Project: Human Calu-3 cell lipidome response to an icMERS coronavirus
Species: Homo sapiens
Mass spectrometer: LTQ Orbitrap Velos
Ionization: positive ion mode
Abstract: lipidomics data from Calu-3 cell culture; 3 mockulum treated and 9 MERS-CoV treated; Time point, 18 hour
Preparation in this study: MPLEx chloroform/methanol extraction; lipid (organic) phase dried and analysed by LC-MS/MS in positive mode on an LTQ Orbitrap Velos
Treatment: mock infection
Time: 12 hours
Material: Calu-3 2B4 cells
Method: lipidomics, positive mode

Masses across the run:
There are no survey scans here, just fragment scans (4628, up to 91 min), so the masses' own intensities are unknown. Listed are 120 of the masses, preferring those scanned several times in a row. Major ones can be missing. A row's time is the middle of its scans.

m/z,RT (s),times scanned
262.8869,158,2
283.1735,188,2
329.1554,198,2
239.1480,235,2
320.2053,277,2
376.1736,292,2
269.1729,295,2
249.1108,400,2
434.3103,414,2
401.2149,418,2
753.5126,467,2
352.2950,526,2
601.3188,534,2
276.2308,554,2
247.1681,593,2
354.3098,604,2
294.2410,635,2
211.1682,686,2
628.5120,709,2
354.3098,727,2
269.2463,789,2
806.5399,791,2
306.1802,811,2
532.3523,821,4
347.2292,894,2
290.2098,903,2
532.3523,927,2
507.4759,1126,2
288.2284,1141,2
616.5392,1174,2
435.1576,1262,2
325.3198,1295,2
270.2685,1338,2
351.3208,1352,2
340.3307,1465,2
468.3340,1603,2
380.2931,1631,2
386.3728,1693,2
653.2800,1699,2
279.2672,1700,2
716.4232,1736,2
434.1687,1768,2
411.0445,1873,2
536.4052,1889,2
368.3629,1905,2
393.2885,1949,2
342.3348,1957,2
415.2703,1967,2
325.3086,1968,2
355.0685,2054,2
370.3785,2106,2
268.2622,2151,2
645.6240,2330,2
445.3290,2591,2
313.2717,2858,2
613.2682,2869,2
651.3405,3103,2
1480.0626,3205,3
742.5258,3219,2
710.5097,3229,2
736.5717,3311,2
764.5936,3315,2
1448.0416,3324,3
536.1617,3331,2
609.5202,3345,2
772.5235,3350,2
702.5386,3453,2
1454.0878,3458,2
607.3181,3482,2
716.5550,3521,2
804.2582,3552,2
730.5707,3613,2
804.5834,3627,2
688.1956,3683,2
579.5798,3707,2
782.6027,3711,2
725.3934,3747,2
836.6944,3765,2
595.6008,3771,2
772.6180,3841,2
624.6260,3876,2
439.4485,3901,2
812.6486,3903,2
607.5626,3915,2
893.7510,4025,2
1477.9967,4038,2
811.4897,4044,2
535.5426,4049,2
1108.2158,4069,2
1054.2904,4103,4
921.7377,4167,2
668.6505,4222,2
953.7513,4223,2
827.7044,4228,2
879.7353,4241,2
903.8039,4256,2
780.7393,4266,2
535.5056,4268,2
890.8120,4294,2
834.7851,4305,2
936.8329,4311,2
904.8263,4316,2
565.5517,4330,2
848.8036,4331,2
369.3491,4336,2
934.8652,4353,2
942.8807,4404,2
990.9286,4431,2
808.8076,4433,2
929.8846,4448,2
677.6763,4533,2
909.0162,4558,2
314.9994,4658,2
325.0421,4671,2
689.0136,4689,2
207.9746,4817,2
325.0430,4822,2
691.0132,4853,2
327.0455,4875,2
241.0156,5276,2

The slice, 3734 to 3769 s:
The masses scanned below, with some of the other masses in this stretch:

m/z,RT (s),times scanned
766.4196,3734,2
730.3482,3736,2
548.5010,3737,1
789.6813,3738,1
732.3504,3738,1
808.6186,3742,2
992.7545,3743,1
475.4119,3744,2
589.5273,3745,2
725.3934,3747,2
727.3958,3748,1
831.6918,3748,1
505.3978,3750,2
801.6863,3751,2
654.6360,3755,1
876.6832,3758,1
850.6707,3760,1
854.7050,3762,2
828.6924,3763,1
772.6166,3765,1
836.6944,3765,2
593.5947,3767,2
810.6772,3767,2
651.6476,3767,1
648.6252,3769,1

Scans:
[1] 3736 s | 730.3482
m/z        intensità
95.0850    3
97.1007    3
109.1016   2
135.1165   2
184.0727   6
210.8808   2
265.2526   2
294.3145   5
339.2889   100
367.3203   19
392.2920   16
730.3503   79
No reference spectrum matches. Formula candidates: C49H48NO5+ 0.12.

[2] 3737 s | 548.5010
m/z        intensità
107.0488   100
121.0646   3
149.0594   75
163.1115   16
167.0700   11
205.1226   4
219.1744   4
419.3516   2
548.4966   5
Likely Irganox 1076, CCCCCCCCCCCCCCCCCCOC(=O)CCc1cc(C(C)(C)C)c(O)c(C(C)(C)C)c1 or a close isomer (C35H62O3, [M+NH4]+). Likely class: Fatty Acyls.
Peak assignments: 548.4966 = C35H66NO3+ precursor | 219.1744 = C15H23O+ | 205.1226 = C13H17O2+ | 167.0700 = C9H11O3+ | 163.1115 = C11H15O+ | 149.0594 = C9H9O2+ | 107.0488 = C7H7O+

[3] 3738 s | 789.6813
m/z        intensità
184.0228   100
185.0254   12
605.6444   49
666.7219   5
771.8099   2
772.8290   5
Tentative composition C45H94N2O6P+. Another ion of the same compound would help confirm this.

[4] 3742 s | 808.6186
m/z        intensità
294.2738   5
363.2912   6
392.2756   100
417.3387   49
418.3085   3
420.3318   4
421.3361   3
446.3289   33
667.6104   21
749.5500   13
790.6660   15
The ion is C47H87NO7P+. A better scan would help confirm this.

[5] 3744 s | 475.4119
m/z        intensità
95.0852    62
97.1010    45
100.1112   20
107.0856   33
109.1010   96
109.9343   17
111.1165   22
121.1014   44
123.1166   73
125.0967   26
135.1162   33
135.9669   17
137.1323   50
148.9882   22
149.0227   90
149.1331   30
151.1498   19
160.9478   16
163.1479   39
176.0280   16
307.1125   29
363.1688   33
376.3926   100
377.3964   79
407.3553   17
Tentative composition C31H55O3+. A better scan would help confirm this.
Peak assignments: 163.1479 = C12H19+ | 149.1331 = C11H17+ | 137.1323 = C10H17+ | 135.1162 = C10H15+ | 125.0967 = C8H13O+ | 123.1166 = C9H15+ | 121.1014 = C9H13+ | 111.1165 = C8H15+ | 109.1010 = C8H13+ | 107.0856 = C8H11+ | 97.1010 = C7H13+ | 95.0852 = C7H11+

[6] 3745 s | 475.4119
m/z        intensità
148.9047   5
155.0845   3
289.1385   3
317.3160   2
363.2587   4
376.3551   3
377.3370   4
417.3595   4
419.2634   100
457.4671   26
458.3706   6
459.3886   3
Tentative composition C31H55O3+. A better scan would help confirm this. Some main peaks are unassigned, so the spectrum may be mixed.

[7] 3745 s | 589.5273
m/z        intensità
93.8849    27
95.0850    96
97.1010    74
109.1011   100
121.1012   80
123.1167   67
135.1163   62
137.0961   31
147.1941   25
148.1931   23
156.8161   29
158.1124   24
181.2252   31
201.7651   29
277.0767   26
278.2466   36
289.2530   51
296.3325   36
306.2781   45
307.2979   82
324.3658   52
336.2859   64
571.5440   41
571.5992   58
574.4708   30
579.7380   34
Tentative composition C37H69N2O3+.
Peak assignments: 307.2979 = C21H39O+ | 306.2781 = C20H36NO+ | 289.2530 = C20H33O+ | 278.2466 = C18H32NO+ | 137.0961 = C9H13O+ | 135.1163 = C10H15+ | 123.1167 = C9H15+ | 121.1012 = C9H13+ | 109.1011 = C8H13+ | 97.1010 = C7H13+ | 95.0850 = C7H11+

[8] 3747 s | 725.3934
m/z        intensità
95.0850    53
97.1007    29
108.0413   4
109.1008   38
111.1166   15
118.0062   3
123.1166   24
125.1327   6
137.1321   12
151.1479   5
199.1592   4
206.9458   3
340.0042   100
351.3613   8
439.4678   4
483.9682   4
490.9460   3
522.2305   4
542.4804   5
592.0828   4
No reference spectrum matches. No formula scored well. Fragments with one fitting formula: 137.1321 C10H17+, 125.1327 C9H17+, 123.1166 C9H15+, 111.1166 C8H15+, 109.1008 C8H13+, 97.1007 C7H13+, 95.0850 C7H11+.

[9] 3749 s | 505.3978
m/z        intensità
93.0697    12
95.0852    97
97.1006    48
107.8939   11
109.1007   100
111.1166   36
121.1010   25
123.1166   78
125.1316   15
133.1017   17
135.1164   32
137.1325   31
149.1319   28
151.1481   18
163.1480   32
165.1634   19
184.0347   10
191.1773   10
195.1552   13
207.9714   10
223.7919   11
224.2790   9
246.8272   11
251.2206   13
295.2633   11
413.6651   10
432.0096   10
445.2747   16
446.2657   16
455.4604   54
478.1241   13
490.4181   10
Tentative composition C30H53N2O4+. A better scan would help confirm this.
Peak assignments: 295.2633 = C19H35O2+ | 165.1634 = C12H21+ | 163.1480 = C12H19+ | 151.1481 = C11H19+ | 149.1319 = C11H17+ | 137.1325 = C10H17+ | 135.1164 = C10H15+ | 133.1017 = C10H13+ | 125.1316 = C9H17+ | 123.1166 = C9H15+ | 121.1010 = C9H13+ | 111.1166 = C8H15+ | 109.1007 = C8H13+ | 97.1006 = C7H13+ | 95.0852 = C7H11+ | 93.0697 = C7H9+

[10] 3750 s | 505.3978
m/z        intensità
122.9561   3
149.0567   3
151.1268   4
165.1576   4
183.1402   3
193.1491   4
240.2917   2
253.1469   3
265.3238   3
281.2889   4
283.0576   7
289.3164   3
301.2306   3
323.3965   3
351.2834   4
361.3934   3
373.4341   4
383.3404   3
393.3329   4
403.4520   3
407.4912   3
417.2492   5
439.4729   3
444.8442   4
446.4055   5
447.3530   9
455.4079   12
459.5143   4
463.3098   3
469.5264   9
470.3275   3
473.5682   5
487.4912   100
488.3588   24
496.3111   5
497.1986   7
Tentative composition C30H53N2O4+. A better scan would help confirm this.

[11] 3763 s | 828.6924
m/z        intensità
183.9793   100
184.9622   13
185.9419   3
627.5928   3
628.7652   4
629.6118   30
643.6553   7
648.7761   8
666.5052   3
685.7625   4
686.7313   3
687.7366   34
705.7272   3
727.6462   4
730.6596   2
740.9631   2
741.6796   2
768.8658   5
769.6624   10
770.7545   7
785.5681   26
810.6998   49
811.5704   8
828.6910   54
Tentative composition C48H94NO9+. A better scan would help confirm this. Some main peaks are unassigned, so the spectrum may be mixed.

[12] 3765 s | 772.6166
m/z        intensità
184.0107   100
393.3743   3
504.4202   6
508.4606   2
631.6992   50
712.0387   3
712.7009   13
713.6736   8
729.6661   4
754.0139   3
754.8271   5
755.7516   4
Tentative composition C44H87NO7P+. A better scan would help confirm this. Some main peaks are unassigned, so the spectrum may be mixed.

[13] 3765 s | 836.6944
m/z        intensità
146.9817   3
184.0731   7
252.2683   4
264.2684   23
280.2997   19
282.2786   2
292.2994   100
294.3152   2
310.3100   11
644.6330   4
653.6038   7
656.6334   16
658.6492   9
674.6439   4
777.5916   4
Tentatively the lipid HexCer 44:3;O2 (C50H93NO8, [M+H]+).
Peak assignments: 658.6492 = C44H84NO2+ | 656.6334 = C44H82NO2+ | 644.6330 = C43H82NO2+ | 310.3100 = C20H40NO+ | 292.2994 = C20H38N+ | 280.2997 = C19H38N+ | 264.2684 = C18H34N+ | 252.2683 = C17H34N+

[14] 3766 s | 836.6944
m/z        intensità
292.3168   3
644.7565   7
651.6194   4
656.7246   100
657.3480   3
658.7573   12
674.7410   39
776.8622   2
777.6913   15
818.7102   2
The ion is C50H94NO8+. A better scan would help confirm this.

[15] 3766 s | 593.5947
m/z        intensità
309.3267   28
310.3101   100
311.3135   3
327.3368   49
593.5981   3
Likely CCCCCCCCCCCCCCCCCC(=O)NCCNC(=O)CCCCCCCCCCCCCCCCC or a close isomer (C38H76N2O2, [M+H]+). Likely class: Fatty Acyls.
Peak assignments: 593.5981 = C38H77N2O2+ precursor | 327.3368 = C20H43N2O+ | 310.3101 = C20H40NO+ | 309.3267 = C20H41N2+

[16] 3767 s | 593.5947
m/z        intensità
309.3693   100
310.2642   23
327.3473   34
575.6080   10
Tentative composition C38H77N2O2+. A better scan would help confirm this. Some main peaks are unassigned, so the spectrum may be mixed.

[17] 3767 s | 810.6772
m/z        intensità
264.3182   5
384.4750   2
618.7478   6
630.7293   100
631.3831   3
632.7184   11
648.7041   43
The ion is C48H92NO8+. A better scan would help confirm this. Some main peaks are unassigned, so the spectrum may be mixed.

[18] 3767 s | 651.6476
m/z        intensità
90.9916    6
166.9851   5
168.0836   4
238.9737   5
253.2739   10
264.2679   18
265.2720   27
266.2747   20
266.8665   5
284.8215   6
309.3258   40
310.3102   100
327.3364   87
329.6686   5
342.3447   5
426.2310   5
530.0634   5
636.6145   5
Reads as inorganic or metal-containing ion. A better scan would help confirm this.

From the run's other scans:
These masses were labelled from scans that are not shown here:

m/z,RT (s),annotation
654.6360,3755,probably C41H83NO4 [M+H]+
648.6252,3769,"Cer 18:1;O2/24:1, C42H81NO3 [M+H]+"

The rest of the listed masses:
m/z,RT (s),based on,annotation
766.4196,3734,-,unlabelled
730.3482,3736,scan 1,unlabelled
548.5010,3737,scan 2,"likely Irganox 1076 or an isomer, C35H62O3 [M+NH4]+, usually a lab contaminant"
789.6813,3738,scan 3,tentatively C45H94N2O6P+
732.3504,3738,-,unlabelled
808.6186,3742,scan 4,probably C47H87NO7P+
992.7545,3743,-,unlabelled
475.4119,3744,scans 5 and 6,tentatively C31H55O3+
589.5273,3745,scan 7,tentatively C37H69N2O3+
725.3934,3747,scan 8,unlabelled
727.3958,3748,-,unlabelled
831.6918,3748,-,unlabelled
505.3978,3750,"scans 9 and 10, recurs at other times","tentatively C30H53N2O4+ (perhaps background, or a peak's tail)"
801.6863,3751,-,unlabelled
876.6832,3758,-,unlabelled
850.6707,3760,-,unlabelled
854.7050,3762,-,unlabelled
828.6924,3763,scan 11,tentatively C48H94NO9+ (the spectrum may be mixed)
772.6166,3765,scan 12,tentatively C44H87NO7P+ (the spectrum may be mixed)
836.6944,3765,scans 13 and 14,"tentatively HexCer 44:3;O2, C50H93NO8 [M+H]+"
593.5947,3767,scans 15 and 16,"likely CCCCCCCCCCCCCCCCCC(=O)NCCNC(=O)CCCCCCCCCCCCCCCCC or an isomer, C38H76N2O2 [M+H]+, usually a lab contaminant"
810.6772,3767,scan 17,probably C48H92NO8+ (the spectrum may be mixed)
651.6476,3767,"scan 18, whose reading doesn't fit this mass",unlabelled